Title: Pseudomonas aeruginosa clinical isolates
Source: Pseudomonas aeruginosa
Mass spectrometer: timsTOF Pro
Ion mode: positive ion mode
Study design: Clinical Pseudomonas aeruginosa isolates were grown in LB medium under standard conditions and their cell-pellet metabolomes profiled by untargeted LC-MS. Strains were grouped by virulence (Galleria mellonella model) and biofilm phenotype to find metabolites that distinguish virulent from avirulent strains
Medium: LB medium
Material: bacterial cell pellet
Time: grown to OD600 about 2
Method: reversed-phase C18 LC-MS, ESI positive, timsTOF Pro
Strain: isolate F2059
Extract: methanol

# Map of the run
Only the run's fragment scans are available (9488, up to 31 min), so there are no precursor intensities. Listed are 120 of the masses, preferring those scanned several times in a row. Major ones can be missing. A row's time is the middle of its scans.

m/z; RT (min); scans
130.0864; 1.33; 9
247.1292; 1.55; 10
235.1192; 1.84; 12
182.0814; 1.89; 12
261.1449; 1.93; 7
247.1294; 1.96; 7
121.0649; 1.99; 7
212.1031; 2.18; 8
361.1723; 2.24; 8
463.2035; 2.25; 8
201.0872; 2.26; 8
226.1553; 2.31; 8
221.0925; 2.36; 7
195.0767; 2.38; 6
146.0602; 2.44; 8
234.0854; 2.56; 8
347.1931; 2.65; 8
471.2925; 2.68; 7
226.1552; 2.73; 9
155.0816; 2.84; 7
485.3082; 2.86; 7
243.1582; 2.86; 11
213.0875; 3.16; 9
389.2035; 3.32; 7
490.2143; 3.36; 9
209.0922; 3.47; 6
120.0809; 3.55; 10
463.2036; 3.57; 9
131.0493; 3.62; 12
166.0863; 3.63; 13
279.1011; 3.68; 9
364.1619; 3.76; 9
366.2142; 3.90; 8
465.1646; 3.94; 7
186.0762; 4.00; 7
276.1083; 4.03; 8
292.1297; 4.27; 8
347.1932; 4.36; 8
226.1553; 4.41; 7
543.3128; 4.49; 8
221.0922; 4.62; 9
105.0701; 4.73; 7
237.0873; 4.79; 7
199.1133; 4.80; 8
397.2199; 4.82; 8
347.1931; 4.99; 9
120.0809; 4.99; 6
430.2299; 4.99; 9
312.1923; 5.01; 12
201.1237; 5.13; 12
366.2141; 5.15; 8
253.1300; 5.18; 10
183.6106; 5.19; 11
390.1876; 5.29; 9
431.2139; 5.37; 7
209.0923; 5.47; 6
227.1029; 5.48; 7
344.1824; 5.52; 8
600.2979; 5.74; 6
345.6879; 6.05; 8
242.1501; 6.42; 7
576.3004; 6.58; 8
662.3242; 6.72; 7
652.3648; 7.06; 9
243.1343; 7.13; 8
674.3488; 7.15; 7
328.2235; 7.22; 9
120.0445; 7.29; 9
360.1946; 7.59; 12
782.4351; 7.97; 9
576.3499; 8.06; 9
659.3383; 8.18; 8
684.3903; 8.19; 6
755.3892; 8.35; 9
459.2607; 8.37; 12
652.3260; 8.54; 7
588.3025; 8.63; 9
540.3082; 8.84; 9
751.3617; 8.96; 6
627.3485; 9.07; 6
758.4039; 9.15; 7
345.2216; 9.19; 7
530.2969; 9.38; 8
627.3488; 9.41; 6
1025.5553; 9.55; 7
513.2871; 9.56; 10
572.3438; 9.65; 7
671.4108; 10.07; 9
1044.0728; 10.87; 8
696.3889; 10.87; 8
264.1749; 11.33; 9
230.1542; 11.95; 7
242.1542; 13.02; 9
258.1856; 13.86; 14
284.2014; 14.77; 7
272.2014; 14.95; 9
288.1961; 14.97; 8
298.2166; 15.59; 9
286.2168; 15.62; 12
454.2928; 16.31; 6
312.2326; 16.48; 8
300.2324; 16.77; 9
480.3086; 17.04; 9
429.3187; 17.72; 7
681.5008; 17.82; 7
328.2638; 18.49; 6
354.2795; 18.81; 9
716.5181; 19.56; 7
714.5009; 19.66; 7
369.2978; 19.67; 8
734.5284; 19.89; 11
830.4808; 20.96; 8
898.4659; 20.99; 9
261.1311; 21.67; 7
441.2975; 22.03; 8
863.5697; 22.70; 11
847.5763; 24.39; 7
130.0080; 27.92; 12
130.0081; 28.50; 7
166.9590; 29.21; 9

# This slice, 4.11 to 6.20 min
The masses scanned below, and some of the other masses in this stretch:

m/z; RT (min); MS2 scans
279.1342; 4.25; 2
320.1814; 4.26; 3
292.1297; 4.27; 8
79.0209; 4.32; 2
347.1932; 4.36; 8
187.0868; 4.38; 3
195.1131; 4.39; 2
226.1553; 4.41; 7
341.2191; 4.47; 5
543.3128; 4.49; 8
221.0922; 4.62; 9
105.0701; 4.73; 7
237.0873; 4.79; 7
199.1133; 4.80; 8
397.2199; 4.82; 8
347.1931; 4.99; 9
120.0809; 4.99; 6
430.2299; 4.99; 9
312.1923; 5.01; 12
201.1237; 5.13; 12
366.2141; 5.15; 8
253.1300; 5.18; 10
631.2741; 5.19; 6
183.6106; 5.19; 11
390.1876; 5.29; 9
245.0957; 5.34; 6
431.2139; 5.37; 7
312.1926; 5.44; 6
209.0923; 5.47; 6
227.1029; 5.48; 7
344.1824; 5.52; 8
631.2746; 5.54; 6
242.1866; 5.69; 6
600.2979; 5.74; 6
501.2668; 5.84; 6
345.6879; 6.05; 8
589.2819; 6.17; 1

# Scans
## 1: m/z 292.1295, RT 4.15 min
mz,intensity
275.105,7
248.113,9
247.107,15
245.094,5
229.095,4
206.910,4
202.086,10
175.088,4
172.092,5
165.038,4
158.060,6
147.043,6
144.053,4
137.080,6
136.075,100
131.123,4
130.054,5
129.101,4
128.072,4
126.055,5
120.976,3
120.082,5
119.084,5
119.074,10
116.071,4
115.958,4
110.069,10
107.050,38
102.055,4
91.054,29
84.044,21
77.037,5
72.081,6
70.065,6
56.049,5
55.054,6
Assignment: C14H18N3O4+; most likely C14H17N3O4 as [M+H]+. No structure assigned. Class: Carboxylic acids and derivatives.
Fragment ions:
  55.054: C4H7+
  56.049: C3H6N+
  70.065: C4H8N+
  72.081: C4H10N+
  84.044: C4H6NO+
  91.054: C7H7+
  107.050: C7H7O+
  120.082: C8H10N+
  126.055: C6H8NO2+
  136.075: C8H10NO+
  158.060: C10H8NO+
  175.088: C10H11N2O+
  202.086: C12H12NO2+
  247.107: C13H15N2O3+

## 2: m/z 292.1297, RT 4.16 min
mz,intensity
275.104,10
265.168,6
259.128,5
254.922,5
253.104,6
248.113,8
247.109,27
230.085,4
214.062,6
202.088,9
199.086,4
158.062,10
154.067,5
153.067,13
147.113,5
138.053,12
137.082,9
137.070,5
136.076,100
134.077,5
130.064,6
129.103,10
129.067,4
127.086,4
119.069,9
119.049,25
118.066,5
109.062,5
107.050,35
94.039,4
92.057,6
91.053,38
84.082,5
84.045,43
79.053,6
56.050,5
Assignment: C14H18N3O4+; most likely C14H17N3O4 as [M+H]+. No structure assigned. This scan alone may not settle the call.
Fragment ions:
  56.050: C3H6N+
  79.053: C6H7+
  84.045: C4H6NO+
  84.082: C5H10N+
  91.053: C7H7+
  109.062: C2H9N2O3+
  119.049: C8H7O+
  127.086: C6H11N2O+
  129.067: C5H9N2O2+
  129.103: C6H13N2O+
  136.076: C8H10NO+
  137.070: C7H9N2O+
  214.062: C11H8N3O2+
  247.109: C13H15N2O3+
  275.104: C14H15N2O4+

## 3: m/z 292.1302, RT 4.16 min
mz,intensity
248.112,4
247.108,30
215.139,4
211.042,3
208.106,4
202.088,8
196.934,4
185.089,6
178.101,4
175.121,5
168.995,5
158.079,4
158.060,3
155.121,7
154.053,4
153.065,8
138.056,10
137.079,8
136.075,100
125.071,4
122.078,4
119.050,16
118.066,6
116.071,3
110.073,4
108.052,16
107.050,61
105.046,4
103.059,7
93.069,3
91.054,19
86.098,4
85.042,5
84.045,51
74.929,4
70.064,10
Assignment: C14H18N3O4+; most likely C14H17N3O4 as [M+H]+. No structure assigned. Class: Carboxylic acids and derivatives.
Fragment ions:
  70.064: C4H8N+
  84.045: C4H6NO+
  91.054: C7H7+
  107.050: C7H7O+
  118.066: C8H8N+
  119.050: C8H7O+
  136.075: C8H10NO+
  138.056: C7H8NO2+
  247.108: C13H15N2O3+

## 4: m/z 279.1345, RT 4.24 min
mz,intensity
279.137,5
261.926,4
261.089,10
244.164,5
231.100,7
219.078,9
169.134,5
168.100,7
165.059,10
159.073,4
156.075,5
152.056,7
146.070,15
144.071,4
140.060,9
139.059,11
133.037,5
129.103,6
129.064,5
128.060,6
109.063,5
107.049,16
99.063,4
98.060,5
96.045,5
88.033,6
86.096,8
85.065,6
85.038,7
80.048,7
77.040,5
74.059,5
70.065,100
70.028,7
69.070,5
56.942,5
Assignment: [M+H]+ of C14H18N2O4; a weak lead is prolyltyrosine, O=C(O)C(Cc1ccc(O)cc1)NC(=O)C1CCCN1 or something close to it. This scan alone may not settle the call.
Fragment ions:
  69.070: C5H9+
  70.028: C3H4NO+
  70.065: C4H8N+
  74.059: C3H8NO+
  85.065: C5H9O+
  86.096: C5H12N+
  96.045: C5H6NO+
  98.060: C5H8NO+
  107.049: C7H7O+
  129.103: C6H13N2O+
  279.137: C14H19N2O4+ (precursor)

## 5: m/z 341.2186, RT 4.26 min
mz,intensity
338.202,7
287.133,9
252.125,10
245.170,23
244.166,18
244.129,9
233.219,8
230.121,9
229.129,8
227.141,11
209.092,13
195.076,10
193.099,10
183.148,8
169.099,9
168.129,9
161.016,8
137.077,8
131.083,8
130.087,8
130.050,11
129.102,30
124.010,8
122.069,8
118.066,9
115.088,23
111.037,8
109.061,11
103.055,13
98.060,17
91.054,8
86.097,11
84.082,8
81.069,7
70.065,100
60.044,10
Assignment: C16H29N4O4+; most likely C16H28N4O4 as [M+H]+. No structure assigned.
Possible structures for C16H28N4O4 [M+H]+ (probability):
  prolylprolyllysine, NCCCCC(NC(=O)C1CCCN1C(=O)C1CCCN1)C(=O)O, p=32%
  Lys-Pro-Pro, NCCCCC(N)C(=O)N1CCCC1C(=O)N1CCCC1C(=O)O, p=9%
  Pro-Lys-Pro, NCCCCC(NC(=O)C1CCCN1)C(=O)N1CCCC1C(=O)O, p=6%
  not listed, p=53%
Fragment ions:
  60.044: C2H6NO+
  70.065: C4H8N+
  84.082: C5H10N+
  86.097: C5H12N+
  91.054: C7H7+
  98.060: C5H8NO+
  103.055: C8H7+
  109.061: C2H9N2O3+
  115.088: C5H11N2O+
  118.066: C8H8N+
  129.102: C6H13N2O+
  130.050: C5H8NO3+
  130.087: C6H12NO2+
  195.076: C9H11N2O3+
  209.092: C10H13N2O3+
  229.129: C9H17N4O3+
  244.129: C10H18N3O4+
  244.166: C11H22N3O3+

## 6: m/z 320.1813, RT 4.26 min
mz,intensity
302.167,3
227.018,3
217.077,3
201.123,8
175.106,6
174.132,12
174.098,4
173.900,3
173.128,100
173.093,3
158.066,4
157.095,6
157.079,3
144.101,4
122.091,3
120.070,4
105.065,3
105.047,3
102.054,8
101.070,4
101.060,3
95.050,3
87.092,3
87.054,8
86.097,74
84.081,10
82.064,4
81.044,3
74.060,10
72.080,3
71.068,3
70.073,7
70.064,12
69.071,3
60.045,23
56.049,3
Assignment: C13H26N3O6+; most likely C13H25N3O6 as [M+H]+. No structure assigned.
Possible structures for C13H25N3O6 [M+H]+ (probability):
  Ser-Ile-Thr, CCC(C)C(NC(=O)C(N)CO)C(=O)NC(C(=O)O)C(C)O, p=31%
  Ser-Leu-Thr, CC(C)CC(NC(=O)C(N)CO)C(=O)NC(C(=O)O)C(C)O, p=11%
  CCC(C)C(NC(=O)C(N)CO)C(=O)NC(CO)C(=O)OC (in silico), p=3%
  not listed, p=55%
Fragment ions:
  60.045: C2H6NO+
  70.064: C4H8N+
  74.060: C3H8NO+
  84.081: C5H10N+
  86.097: C5H12N+
  102.054: C4H8NO2+
  173.128: C8H17N2O2+
  201.123: C9H17N2O3+

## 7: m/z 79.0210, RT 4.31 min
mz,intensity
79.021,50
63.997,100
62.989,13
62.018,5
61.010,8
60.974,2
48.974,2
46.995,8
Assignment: Likely Dimethyl sulfoxide, C[S+](C)[O-] (C2H6OS, [M+H]+).
Possible structures for C2H6OS [M+H]+ (probability):
  Dimethyl sulfoxide, C[S+](C)[O-], p=78%
  not listed, p=22%
Fragment ions:
  46.995: CH3S+
  61.010: C2H5S+
  62.989: CH3OS+
  79.021: C2H7OS+ (precursor)

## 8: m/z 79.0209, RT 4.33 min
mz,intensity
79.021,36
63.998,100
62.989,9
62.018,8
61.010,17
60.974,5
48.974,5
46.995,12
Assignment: Likely Dimethyl sulfoxide, C[S+](C)[O-] (C2H6OS, [M+H]+).
Possible structures for C2H6OS [M+H]+ (probability):
  Dimethyl sulfoxide, C[S+](C)[O-], p=78%
  not listed, p=22%
Fragment ions:
  46.995: CH3S+
  48.974: HOS+
  61.010: C2H5S+
  62.989: CH3OS+
  79.021: C2H7OS+ (precursor)

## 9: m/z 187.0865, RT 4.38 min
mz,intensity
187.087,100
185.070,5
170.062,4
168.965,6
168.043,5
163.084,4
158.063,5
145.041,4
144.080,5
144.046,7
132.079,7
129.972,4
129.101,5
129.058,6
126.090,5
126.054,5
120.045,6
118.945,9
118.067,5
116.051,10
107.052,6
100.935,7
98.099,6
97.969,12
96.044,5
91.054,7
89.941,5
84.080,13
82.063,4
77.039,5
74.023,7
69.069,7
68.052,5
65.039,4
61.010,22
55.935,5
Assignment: Ion formula probably C11H11N2O+.

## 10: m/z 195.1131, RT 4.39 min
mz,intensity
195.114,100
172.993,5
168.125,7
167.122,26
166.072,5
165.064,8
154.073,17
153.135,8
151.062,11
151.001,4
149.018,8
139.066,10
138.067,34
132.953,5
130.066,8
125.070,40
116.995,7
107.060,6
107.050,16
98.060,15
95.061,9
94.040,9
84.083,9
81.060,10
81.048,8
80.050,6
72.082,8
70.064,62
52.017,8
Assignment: C10H15N2O2+; most likely C10H14N2O2 as [M+H]+. No structure assigned.
Possible structures for C10H14N2O2 [M+H]+ (probability):
  O=C1C2CCCN2C(=O)C2CCCN12, p=31%
  not listed, p=69%
Fragment ions:
  52.017: C3H2N+
  70.064: C4H8N+
  80.050: C5H6N+
  98.060: C5H8NO+
  107.050: C7H7O+
  107.060: C6H7N2+
  125.070: C6H9N2O+
  138.067: C8H10O2+•
  151.062: C8H9NO2+•
  195.114: C10H15N2O2+ (precursor)

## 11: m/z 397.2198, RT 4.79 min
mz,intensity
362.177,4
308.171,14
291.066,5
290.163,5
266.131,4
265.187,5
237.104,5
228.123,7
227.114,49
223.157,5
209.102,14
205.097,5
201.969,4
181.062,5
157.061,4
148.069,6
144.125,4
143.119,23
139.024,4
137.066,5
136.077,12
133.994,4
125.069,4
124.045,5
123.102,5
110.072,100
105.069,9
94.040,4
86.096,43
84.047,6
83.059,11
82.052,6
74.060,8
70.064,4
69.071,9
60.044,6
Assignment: Ion formula probably C17H29N6O5+.
Fragment ions:
  60.044: C2H6NO+
  69.071: C5H9+
  74.060: C3H8NO+
  86.096: C5H12N+
  105.069: C8H9+
  110.072: C5H8N3+
  136.077: C8H10NO+
  205.097: C11H13N2O2+
  227.114: C9H15N4O3+
  228.123: C11H18NO4+
  265.187: C10H25N4O4+
  308.171: C14H22N5O3+

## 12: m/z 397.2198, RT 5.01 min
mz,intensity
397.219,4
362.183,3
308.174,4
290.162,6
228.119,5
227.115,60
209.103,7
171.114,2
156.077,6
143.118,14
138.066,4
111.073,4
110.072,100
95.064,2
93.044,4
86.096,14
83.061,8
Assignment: C17H29N6O5+; most likely C17H28N6O5 as [M+H]+. No structure assigned. Class: Polypeptides.
Possible structures for C17H28N6O5 [M+H]+ (probability):
  CC(C)CC(NC(=O)CN)C(=O)NC(Cc1cnc[nH]1)C(=O)NC(C)C(=O)O (in silico), p=12%
  CCC(C)C(NC(=O)CN)C(=O)NC(Cc1cnc[nH]1)C(=O)NC(C)C(=O)O (in silico), p=10%
  not listed, p=78%
Fragment ions:
  83.061: C4H7N2+
  86.096: C5H12N+
  110.072: C5H8N3+
  138.066: C6H8N3O+
  143.118: C7H15N2O+
  156.077: C6H10N3O2+
  209.103: C9H13N4O2+
  227.115: C9H15N4O3+
  290.162: C14H20N5O2+
  397.219: C17H29N6O5+ (precursor)

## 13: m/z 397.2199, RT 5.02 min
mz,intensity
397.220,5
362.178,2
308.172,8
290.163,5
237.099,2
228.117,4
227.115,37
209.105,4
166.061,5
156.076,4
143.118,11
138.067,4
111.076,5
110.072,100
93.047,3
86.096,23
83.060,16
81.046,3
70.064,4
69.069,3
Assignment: C17H29N6O5+; most likely C17H28N6O5 as [M+H]+. No structure assigned.
Possible structures for C17H28N6O5 [M+H]+ (probability):
  CCC(C)C(NC(=O)CN)C(=O)NC(Cc1cnc[nH]1)C(=O)NC(C)C(=O)O (in silico), p=18%
  not listed, p=82%
Fragment ions:
  83.060: C4H7N2+
  86.096: C5H12N+
  110.072: C5H8N3+
  143.118: C7H15N2O+
  156.076: C6H10N3O2+
  166.061: C7H8N3O2+
  227.115: C9H15N4O3+
  308.172: C14H22N5O3+
  397.220: C17H29N6O5+ (precursor)

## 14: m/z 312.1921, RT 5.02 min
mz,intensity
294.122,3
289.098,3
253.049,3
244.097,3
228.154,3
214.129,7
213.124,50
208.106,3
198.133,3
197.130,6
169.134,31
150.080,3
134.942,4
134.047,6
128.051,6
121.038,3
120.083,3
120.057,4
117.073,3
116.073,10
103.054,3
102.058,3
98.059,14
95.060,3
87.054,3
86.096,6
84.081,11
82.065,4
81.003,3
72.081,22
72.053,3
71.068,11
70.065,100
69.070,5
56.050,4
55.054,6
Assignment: [M+H]+ of C15H25N3O4. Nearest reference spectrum Val-pro-pro, CC(C)C(N)C(=O)N1CCCC1C(=O)N1CCCC1C(=O)O; the fit is partial, so an isomer is as likely.
Fragment ions:
  70.065: C4H8N+
  72.081: C4H10N+
  169.134: C9H17N2O+
  213.124: C10H17N2O3+

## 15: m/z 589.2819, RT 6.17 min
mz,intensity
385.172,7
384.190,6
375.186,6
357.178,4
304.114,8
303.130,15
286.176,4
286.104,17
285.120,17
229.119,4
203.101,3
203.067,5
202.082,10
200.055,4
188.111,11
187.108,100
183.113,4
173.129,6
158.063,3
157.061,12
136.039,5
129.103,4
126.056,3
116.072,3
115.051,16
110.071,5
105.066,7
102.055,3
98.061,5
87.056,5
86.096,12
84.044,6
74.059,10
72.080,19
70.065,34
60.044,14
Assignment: C24H41N6O11+; most likely C24H40N6O11 as [M+H]+. No structure assigned.
Fragment ions:
  60.044: C2H6NO+
  70.065: C4H8N+
  72.080: C4H10N+
  74.059: C3H8NO+
  84.044: C4H6NO+
  86.096: C5H12N+
  87.056: C3H7N2O+
  105.066: C3H9N2O2+
  110.071: C5H8N3+
  115.051: C4H7N2O2+
  129.103: C6H13N2O+
  136.039: C7H6NO2+
  157.061: C6H9N2O3+
  173.129: C8H17N2O2+
  187.108: C8H15N2O3+
  202.082: C7H12N3O4+
  285.120: C11H17N4O5+
  286.104: C11H16N3O6+

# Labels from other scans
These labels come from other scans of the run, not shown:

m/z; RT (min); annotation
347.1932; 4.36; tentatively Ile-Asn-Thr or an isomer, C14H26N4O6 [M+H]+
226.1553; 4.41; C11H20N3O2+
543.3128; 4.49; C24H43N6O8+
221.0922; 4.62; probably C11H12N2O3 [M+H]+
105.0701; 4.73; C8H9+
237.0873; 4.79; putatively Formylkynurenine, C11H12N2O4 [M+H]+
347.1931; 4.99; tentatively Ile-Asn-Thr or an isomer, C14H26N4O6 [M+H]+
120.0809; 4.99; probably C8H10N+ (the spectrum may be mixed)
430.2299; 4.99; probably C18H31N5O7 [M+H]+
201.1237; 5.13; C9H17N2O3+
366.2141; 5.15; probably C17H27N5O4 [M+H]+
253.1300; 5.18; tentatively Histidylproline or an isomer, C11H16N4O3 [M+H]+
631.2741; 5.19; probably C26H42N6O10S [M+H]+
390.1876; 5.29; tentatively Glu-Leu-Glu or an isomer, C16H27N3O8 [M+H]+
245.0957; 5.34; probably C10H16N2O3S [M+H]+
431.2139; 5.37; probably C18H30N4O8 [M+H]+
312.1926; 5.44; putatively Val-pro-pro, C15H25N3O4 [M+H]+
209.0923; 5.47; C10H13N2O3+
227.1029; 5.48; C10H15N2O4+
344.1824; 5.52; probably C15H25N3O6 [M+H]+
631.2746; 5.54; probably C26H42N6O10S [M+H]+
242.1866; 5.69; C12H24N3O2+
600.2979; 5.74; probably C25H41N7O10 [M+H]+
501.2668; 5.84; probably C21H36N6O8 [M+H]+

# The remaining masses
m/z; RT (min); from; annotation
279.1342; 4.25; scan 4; tentatively prolyltyrosine or an isomer, C14H18N2O4 [M+H]+
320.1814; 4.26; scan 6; probably C13H25N3O6 [M+H]+
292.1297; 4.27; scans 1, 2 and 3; probably C14H17N3O4 [M+H]+
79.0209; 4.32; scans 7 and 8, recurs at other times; likely Dimethyl sulfoxide, C2H6OS [M+H]+, usually a lab contaminant (perhaps background, or a peak's tail)
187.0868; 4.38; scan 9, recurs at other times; tentatively C11H11N2O+ (perhaps background, or a peak's tail)
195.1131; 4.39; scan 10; probably C10H14N2O2 [M+H]+
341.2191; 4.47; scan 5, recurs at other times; probably C16H28N4O4 [M+H]+ (perhaps background, or a peak's tail)
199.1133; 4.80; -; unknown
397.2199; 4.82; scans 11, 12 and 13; probably C17H28N6O5 [M+H]+
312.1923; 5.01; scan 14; tentatively Val-pro-pro or an isomer, C15H25N3O4 [M+H]+
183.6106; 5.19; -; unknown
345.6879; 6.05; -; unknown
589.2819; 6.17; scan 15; probably C24H40N6O11 [M+H]+